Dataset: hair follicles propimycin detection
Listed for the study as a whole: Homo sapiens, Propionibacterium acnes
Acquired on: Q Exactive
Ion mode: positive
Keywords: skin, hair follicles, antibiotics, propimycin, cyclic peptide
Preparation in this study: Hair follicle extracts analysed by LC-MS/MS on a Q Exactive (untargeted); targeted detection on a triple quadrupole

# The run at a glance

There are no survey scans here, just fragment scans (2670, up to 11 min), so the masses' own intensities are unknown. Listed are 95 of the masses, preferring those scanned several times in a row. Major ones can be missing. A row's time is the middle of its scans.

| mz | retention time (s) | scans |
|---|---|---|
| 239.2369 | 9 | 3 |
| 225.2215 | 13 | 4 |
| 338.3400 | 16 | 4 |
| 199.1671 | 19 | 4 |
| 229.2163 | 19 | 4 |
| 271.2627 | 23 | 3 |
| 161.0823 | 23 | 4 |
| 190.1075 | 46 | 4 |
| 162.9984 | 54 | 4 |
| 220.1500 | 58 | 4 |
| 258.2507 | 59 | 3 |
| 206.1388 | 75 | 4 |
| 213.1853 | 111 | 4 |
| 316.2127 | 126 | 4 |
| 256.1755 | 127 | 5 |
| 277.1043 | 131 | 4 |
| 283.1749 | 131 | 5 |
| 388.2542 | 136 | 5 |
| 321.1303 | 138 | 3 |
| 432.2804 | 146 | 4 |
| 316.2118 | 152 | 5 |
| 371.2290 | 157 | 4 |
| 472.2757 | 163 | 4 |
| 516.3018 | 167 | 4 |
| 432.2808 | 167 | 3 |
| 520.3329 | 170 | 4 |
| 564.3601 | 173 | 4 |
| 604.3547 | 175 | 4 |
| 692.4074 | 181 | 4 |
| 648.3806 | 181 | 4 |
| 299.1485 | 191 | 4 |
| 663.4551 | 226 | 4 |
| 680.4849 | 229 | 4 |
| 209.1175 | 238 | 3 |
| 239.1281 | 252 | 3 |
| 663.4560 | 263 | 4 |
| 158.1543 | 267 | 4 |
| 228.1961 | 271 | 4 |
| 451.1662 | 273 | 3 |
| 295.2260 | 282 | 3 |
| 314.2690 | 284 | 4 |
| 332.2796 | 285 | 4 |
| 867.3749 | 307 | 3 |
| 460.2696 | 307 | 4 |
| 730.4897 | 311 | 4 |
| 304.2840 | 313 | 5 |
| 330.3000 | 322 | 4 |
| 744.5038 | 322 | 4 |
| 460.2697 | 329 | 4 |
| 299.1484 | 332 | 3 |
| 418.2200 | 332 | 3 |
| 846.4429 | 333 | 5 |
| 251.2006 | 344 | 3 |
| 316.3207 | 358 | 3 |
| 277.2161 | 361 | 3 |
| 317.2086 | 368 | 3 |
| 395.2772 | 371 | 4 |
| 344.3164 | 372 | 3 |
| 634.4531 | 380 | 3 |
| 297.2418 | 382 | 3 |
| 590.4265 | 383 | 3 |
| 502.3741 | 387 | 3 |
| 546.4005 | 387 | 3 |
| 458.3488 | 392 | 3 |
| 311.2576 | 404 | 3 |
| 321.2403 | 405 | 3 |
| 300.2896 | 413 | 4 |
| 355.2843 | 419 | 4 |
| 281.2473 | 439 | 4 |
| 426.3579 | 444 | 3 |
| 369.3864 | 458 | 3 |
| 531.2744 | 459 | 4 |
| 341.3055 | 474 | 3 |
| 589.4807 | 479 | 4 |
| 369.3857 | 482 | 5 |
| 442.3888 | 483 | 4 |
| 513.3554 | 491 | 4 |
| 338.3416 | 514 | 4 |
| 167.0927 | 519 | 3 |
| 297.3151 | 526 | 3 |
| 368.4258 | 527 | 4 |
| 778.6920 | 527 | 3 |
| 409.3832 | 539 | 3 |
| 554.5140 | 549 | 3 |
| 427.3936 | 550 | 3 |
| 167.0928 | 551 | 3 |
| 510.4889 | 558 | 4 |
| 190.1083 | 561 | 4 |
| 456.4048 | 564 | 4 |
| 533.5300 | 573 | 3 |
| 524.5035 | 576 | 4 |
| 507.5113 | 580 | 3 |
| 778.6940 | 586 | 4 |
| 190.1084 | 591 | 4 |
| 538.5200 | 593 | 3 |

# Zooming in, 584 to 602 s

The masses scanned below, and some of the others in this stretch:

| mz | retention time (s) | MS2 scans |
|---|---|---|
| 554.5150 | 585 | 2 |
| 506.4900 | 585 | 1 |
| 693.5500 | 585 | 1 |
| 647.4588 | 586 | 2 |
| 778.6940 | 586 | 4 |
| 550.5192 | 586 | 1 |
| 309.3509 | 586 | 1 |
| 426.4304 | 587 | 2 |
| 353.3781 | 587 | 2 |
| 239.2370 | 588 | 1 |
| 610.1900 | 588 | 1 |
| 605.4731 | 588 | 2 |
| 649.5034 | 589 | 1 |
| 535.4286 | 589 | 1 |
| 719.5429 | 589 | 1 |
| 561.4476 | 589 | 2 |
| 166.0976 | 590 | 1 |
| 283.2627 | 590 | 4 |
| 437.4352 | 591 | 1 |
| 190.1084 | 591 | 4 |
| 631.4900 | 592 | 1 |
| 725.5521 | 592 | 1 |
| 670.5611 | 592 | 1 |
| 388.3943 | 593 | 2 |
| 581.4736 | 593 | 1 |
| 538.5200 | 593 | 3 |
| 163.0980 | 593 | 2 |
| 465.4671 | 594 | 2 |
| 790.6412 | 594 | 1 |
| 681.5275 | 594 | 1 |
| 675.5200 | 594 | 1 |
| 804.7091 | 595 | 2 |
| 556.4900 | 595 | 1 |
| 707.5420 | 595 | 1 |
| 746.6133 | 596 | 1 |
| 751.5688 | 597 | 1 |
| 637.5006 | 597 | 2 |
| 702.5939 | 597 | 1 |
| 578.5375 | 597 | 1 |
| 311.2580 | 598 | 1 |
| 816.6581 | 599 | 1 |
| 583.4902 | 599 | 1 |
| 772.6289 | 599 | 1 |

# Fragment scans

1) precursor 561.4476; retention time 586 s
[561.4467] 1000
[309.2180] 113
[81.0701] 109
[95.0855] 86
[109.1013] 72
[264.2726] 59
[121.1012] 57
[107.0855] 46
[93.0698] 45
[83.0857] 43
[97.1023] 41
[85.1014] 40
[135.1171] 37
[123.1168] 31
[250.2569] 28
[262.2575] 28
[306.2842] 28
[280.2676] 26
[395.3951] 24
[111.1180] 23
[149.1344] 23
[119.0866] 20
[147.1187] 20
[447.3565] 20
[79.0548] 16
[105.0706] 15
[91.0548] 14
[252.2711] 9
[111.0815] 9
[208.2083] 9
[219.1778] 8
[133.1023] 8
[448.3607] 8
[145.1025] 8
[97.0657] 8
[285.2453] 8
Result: Best ion formula, uncertain: C33H62NaO5+. Class: Glycerolipids.
Fragment ions: 561.4467 = C33H62NaO5+ precursor; 109.1013 = C8H13+; 107.0855 = C8H11+; 105.0706 = C8H9+; 97.0657 = C6H9O+; 95.0855 = C7H11+; 93.0698 = C7H9+; 91.0548 = C7H7+; 85.1014 = C6H13+; 83.0857 = C6H11+; 81.0701 = C6H9+; 79.0548 = C6H7+

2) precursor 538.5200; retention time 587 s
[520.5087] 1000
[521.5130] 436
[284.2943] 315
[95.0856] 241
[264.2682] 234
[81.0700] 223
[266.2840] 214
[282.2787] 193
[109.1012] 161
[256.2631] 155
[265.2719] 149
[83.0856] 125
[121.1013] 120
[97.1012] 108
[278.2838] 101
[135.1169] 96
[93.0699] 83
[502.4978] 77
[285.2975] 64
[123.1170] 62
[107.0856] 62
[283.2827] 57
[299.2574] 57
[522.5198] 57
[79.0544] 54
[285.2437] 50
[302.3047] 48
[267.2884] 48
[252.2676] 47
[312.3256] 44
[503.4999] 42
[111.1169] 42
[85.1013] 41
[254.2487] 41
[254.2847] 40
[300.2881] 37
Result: Likely formula C34H67NO3 ([M+H]+, ion C34H68NO3+). Class: Sphingolipids.
Fragment ions: 520.5087 = C34H66NO2+ (loss of H2O); 502.4978 = C34H64NO+ (loss of 2 H2O); 312.3256 = C20H42NO+; 302.3047 = C18H40NO2+; 299.2574 = C18H35O3+; 285.2437 = C17H33O3+; 284.2943 = C18H38NO+; 282.2787 = C18H36NO+; 278.2838 = C19H36N+; 266.2840 = C18H36N+; 264.2682 = C18H34N+; 256.2631 = C16H34NO+; 254.2487 = C16H32NO+; 252.2676 = C17H34N+; 111.1169 = C8H15+; 109.1012 = C8H13+; 107.0856 = C8H11+; 97.1012 = C7H13+; 95.0856 = C7H11+; 93.0699 = C7H9+; 85.1013 = C6H13+; 83.0856 = C6H11+; 81.0700 = C6H9+; 79.0544 = C6H7+

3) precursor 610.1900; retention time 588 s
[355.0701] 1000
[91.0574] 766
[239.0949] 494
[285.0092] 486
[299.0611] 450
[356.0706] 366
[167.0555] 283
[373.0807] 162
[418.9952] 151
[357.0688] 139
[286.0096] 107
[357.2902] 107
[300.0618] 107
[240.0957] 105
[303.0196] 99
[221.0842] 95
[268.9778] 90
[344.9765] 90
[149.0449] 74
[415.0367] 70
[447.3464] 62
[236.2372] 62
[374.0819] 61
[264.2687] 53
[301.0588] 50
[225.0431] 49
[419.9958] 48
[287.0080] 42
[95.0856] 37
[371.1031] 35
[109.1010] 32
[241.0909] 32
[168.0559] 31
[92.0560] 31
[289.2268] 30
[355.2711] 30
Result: Likely siloxane background ion.

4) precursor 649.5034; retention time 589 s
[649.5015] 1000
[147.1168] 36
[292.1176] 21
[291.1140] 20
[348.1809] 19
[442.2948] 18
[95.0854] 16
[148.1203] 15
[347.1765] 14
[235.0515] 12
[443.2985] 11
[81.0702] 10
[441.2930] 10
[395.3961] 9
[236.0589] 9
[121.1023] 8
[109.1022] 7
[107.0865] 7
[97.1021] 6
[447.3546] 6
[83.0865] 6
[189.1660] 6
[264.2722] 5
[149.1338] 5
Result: Low-mass fragments fit 147.1168 C11H15+, 107.0865 C8H11+, 97.1021 C7H13+, 95.0854 C7H11+, 83.0865 C6H11+, 81.0702 C6H9+.

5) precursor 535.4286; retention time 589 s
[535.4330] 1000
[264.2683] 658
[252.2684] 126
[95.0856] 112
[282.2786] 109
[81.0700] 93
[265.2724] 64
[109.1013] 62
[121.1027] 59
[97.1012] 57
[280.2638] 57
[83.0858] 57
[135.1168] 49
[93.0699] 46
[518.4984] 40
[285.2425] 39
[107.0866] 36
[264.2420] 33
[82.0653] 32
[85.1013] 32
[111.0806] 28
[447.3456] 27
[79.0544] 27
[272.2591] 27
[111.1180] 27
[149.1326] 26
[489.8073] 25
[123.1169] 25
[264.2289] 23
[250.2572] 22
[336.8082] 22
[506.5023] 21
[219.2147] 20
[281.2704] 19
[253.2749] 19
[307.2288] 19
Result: Low-mass fragments fit 109.1013 C8H13+, 97.1012 C7H13+, 95.0856 C7H11+, 93.0699 C7H9+, 83.0858 C6H11+, 81.0700 C6H9+.

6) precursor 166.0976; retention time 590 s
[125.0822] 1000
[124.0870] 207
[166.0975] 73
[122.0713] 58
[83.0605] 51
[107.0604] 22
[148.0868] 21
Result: Best ion formula, uncertain: C8H12N3O+. This spectrum alone may not be enough to confirm it.

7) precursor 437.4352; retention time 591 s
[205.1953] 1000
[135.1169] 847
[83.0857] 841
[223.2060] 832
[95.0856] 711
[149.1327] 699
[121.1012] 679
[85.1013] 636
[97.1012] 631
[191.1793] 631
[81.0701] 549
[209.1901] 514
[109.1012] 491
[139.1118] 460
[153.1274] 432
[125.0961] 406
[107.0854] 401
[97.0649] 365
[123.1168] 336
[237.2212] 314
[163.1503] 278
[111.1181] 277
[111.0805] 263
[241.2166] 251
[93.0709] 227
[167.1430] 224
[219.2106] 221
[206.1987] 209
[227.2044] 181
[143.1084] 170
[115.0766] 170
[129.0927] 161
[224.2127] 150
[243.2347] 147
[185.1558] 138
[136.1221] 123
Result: Candidate ion formulas, none certain: C29H57O2+ 0.82. Assuming C29H57O2+: assigned product ions: 241.2166 C15H29O2+, 237.2212 C16H29O+, 223.2060 C15H27O+, 219.2106 C16H27+, 209.1901 C14H25O+, 205.1953 C15H25+, 191.1793 C14H23+, 167.1430 C11H19O+, 153.1274 C10H17O+, 149.1327 C11H17+, 139.1118 C9H15O+, 125.0961 C8H13O+, 111.0805 C7H11O+, 109.1012 C8H13+, 107.0854 C8H11+, 97.1012 C7H13+, 97.0649 C6H9O+, 95.0856 C7H11+, 93.0709 C7H9+, 85.1013 C6H13+, 83.0857 C6H11+, 81.0701 C6H9+.

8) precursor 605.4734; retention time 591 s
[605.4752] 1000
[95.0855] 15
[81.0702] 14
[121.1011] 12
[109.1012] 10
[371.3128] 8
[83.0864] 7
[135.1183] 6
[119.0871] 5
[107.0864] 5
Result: Best ion formula, uncertain: C35H66NaO6+.
Fragment ions: 605.4752 = C35H66NaO6+ precursor; 109.1012 = C8H13+; 107.0864 = C8H11+; 95.0855 = C7H11+; 83.0864 = C6H11+; 81.0702 = C6H9+

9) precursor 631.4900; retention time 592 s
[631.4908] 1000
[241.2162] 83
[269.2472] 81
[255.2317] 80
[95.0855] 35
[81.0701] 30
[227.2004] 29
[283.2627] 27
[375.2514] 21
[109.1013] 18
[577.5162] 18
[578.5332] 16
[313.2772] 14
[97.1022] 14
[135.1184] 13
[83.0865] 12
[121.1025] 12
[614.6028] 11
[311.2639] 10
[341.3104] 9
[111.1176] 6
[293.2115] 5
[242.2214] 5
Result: Low-mass fragments fit 111.1176 C8H15+, 109.1013 C8H13+, 95.0855 C7H11+, 83.0865 C6H11+, 81.0701 C6H9+.

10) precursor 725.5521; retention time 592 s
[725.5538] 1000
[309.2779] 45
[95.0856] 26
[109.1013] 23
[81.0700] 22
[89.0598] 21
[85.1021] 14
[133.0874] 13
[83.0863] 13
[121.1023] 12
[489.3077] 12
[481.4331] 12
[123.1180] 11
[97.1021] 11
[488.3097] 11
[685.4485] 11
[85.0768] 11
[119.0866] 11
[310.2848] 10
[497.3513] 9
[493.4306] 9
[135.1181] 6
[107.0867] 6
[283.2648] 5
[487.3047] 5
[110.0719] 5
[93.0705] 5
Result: Low-mass fragments fit 109.1013 C8H13+, 97.1021 C7H13+, 95.0856 C7H11+, 93.0705 C7H9+, 89.0598 C4H9O2+, 85.1021 C6H13+, 85.0768 C4H9N2+, 83.0863 C6H11+, 81.0700 C6H9+.

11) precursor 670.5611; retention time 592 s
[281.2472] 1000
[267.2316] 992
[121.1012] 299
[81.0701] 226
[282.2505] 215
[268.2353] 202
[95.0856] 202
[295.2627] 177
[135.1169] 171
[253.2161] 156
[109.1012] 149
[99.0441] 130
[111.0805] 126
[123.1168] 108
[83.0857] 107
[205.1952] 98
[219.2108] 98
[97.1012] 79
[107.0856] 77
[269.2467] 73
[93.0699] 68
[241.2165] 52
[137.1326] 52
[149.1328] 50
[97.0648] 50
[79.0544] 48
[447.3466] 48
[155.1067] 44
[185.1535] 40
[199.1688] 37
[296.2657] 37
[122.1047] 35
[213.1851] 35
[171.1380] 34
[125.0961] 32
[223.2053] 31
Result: Best ion formula, uncertain: C39H76NO7+.
Fragment ions: 295.2627 = C19H35O2+; 281.2472 = C18H33O2+; 269.2467 = C17H33O2+; 267.2316 = C17H31O2+; 253.2161 = C16H29O2+; 241.2165 = C15H29O2+; 219.2108 = C16H27+; 205.1952 = C15H25+; 185.1535 = C11H21O2+; 155.1067 = C9H15O2+; 149.1328 = C11H17+; 137.1326 = C10H17+; 111.0805 = C7H11O+; 109.1012 = C8H13+; 107.0856 = C8H11+; 99.0441 = C5H7O2+; 97.1012 = C7H13+; 97.0648 = C6H9O+; 95.0856 = C7H11+; 93.0699 = C7H9+; 83.0857 = C6H11+; 81.0701 = C6H9+; 79.0544 = C6H7+

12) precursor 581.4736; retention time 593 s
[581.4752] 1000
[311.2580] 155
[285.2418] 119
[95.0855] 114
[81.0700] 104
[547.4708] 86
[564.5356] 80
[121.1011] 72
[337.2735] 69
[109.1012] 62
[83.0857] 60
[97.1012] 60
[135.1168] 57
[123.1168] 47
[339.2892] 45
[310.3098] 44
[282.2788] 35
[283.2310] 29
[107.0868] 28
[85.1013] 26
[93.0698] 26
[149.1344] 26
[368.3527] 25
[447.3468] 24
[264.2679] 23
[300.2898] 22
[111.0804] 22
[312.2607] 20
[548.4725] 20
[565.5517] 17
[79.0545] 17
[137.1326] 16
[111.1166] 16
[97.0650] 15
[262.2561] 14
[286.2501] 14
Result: Low-mass fragments fit 137.1326 C10H17+, 111.1166 C8H15+, 109.1012 C8H13+, 97.1012 C7H13+, 97.0650 C6H9O+, 95.0855 C7H11+, 93.0698 C7H9+, 85.1013 C6H13+, 83.0857 C6H11+, 81.0700 C6H9+, 79.0545 C6H7+.

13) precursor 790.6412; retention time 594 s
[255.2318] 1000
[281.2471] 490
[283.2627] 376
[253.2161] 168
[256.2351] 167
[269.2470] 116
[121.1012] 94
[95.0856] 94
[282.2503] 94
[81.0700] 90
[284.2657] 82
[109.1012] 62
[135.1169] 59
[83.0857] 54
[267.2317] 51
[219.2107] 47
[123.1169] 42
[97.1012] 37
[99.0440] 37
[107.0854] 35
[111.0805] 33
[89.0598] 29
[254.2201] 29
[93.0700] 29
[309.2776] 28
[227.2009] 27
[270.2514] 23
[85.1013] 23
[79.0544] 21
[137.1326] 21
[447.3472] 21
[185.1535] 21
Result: Likely formula C44H84O10 ([M+NH4]+, ion C44H88NO10+).
Fragment ions: 283.2627 = C18H35O2+; 281.2471 = C18H33O2+; 269.2470 = C17H33O2+; 267.2317 = C17H31O2+; 255.2318 = C16H31O2+; 253.2161 = C16H29O2+; 219.2107 = C16H27+; 109.1012 = C8H13+; 95.0856 = C7H11+; 83.0857 = C6H11+; 81.0700 = C6H9+

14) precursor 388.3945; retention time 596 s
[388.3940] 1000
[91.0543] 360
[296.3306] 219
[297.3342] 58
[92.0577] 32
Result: N-Benzyldimethylstearyl ammonium, CCCCCCCCCCCCCCCCCC[N+](C)(C)Cc1ccccc1 or a close isomer (C27H50N, [M]+). Class: Benzene and substituted derivatives.
Fragment ions: 388.3940 = C27H50N+ precursor; 296.3306 = C20H42N+ (loss of C7H8); 91.0543 = C7H7+

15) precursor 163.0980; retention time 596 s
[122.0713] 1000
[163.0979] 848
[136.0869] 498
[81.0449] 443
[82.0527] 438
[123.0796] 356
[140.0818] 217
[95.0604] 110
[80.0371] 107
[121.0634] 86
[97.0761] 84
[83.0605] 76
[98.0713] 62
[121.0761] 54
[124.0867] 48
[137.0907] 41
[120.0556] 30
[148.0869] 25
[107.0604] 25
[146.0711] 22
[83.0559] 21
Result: Composition C8H11N4+; not identified further.
Fragment ions: 163.0979 = C8H11N4+ precursor; 136.0869 = C7H10N3+ (loss of HCN); 124.0867 = C6H10N3+ (loss of C2HN); 123.0796 = C6H9N3+•; 122.0713 = C6H8N3+ (loss of C2H3N); 121.0761 = C7H9N2+ (loss of CH2N2); 98.0713 = C4H8N3+ (loss of C4H3N); 97.0761 = C5H9N2+ (loss of C3H2N2); 95.0604 = C5H7N2+ (loss of C3H4N2); 83.0605 = C4H7N2+ (loss of C4H4N2); 81.0449 = C4H5N2+ (loss of C4H6N2); 80.0371 = C4H4N2+•

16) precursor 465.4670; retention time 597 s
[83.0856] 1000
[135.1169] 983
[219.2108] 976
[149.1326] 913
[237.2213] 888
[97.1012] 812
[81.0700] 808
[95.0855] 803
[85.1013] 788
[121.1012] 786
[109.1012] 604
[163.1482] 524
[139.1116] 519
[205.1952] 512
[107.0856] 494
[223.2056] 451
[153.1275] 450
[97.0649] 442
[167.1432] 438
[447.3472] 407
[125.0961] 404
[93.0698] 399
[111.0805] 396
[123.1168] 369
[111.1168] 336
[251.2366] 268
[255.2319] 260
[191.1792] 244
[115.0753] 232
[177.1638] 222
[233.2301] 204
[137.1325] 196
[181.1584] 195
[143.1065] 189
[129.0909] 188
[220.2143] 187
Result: Candidate ion formulas, none certain: C31H61O2+ 0.79. Assuming C31H61O2+: fragments: 255.2319 C16H31O2+, 251.2366 C17H31O+, 237.2213 C16H29O+, 223.2056 C15H27O+, 219.2108 C16H27+, 205.1952 C15H25+, 191.1792 C14H23+, 181.1584 C12H21O+, 177.1638 C13H21+, 167.1432 C11H19O+, 163.1482 C12H19+, 153.1275 C10H17O+, 149.1326 C11H17+, 143.1065 C8H15O2+, 139.1116 C9H15O+, 137.1325 C10H17+, 129.0909 C7H13O2+, 125.0961 C8H13O+, 115.0753 C6H11O2+, 111.1168 C8H15+, 111.0805 C7H11O+, 109.1012 C8H13+, 107.0856 C8H11+, 97.1012 C7H13+, 97.0649 C6H9O+, 95.0855 C7H11+, 93.0698 C7H9+, 85.1013 C6H13+, 83.0856 C6H11+, 81.0700 C6H9+.

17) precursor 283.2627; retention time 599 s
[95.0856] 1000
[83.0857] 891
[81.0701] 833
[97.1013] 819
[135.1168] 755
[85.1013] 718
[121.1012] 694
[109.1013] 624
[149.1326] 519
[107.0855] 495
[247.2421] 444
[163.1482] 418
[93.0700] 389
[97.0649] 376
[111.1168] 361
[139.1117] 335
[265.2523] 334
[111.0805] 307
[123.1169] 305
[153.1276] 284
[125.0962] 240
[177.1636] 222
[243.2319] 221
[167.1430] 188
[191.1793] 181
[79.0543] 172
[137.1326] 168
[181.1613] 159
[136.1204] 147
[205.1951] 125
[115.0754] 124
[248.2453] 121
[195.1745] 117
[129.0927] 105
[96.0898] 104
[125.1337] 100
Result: Level 3: C18H34O2 | [M+H]+ | FA 18:1 or isomer. The chain is known only by its carbons and double bonds. Compound class: fatty acid.
Fragment ions: 265.2523 = C18H33O+ (loss of H2O); 247.2421 = C18H31+ (loss of 2 H2O); 167.1430 = C11H19O+ (loss of C7H16O); 149.1326 = C11H17+; 139.1117 = C9H15O+ (loss of C9H20O); 137.1326 = C10H17+ (loss of C8H18O2); 125.0962 = C8H13O+ (loss of C10H22O); 111.1168 = C8H15+ (loss of C10H20O2); 111.0805 = C7H11O+ (loss of C11H24O); 109.1013 = C8H13+ (loss of C10H22O2); 107.0855 = C8H11+; 97.1013 = C7H13+ (loss of C11H22O2); 97.0649 = C6H9O+ (loss of C12H26O); 95.0856 = C7H11+ (loss of C11H24O2); 93.0700 = C7H9+; 85.1013 = C6H13+ (loss of C12H22O2); 83.0857 = C6H11+; 81.0701 = C6H9+; 79.0543 = C6H7+

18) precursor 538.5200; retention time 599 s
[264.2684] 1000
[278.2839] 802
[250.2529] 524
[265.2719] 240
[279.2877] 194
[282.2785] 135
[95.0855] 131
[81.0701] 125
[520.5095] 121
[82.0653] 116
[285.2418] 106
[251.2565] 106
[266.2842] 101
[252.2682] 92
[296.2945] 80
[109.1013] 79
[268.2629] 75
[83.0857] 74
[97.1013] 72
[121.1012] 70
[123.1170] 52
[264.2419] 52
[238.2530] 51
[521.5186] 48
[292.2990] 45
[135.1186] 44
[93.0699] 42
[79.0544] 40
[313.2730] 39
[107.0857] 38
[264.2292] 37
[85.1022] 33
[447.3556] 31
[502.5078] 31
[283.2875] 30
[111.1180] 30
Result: Lipid: Cer 34:1;O2 (C34H67NO3, [M+H]+).
Fragment ions: 520.5095 = C34H66NO2+ (loss of H2O); 296.2945 = C19H38NO+; 292.2990 = C20H38N+; 285.2418 = C17H33O3+; 282.2785 = C18H36NO+; 278.2839 = C19H36N+; 268.2629 = C17H34NO+; 266.2842 = C18H36N+; 264.2684 = C18H34N+; 252.2682 = C17H34N+; 250.2529 = C17H32N+; 238.2530 = C16H32N+; 109.1013 = C8H13+; 97.1013 = C7H13+; 95.0855 = C7H11+; 93.0699 = C7H9+; 83.0857 = C6H11+; 82.0653 = C5H8N+; 81.0701 = C6H9+; 79.0544 = C6H7+

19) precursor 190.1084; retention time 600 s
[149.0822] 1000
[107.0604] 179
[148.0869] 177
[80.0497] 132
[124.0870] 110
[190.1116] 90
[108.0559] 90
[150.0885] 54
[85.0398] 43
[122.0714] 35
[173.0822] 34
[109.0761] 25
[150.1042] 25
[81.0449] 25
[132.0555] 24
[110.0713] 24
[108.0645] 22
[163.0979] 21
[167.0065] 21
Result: Composition C9H12N5+; not identified further.
Fragment ions: 149.0822 = C7H9N4+ (loss of C2H3N); 148.0869 = C8H10N3+ (loss of CH2N2); 124.0870 = C6H10N3+ (loss of C3H2N2); 108.0559 = C5H6N3+ (loss of C4H6N2); 107.0604 = C6H7N2+ (loss of C3H5N3); 80.0497 = C5H6N+ (loss of C4H6N4)

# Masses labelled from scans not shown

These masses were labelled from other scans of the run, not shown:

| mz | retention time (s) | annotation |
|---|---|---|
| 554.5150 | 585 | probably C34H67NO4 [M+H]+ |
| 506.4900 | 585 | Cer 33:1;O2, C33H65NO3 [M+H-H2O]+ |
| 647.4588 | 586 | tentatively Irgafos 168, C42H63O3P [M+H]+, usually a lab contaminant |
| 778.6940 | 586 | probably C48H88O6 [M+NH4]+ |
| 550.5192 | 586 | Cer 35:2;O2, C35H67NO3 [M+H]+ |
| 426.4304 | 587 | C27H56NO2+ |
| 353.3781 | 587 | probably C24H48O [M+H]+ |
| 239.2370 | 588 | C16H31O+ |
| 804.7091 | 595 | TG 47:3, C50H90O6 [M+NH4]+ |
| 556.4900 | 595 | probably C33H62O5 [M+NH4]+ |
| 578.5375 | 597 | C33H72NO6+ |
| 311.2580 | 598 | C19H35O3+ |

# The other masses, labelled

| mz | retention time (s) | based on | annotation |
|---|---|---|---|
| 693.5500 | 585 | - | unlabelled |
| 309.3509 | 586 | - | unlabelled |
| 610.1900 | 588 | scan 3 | probably a siloxane background ion |
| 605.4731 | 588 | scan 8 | tentatively C35H66NaO6+ |
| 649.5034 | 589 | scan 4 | unlabelled |
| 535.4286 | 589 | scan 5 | unlabelled |
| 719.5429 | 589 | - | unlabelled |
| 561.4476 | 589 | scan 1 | tentatively C33H62NaO5+ |
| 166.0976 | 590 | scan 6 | tentatively C8H12N3O+ |
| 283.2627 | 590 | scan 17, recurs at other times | tentatively FA 18:1 or an isomer, C18H34O2 [M+H]+ (perhaps background, or a peak's tail) |
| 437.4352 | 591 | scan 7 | unlabelled |
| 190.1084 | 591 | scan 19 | C9H12N5+ |
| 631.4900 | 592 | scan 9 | unlabelled |
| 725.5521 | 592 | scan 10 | unlabelled |
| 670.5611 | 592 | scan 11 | tentatively C39H76NO7+ |
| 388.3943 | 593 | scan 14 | N-Benzyldimethylstearyl ammonium or an isomer, C27H50N [M]+, usually a lab contaminant |
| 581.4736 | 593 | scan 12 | unlabelled |
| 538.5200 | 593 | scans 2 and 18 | Cer 34:1;O2, C34H67NO3 [M+H]+ |
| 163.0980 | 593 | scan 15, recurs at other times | C8H11N4+ (perhaps background, or a peak's tail) |
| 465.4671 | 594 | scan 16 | unlabelled |
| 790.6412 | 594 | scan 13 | probably C44H84O10 [M+NH4]+ |
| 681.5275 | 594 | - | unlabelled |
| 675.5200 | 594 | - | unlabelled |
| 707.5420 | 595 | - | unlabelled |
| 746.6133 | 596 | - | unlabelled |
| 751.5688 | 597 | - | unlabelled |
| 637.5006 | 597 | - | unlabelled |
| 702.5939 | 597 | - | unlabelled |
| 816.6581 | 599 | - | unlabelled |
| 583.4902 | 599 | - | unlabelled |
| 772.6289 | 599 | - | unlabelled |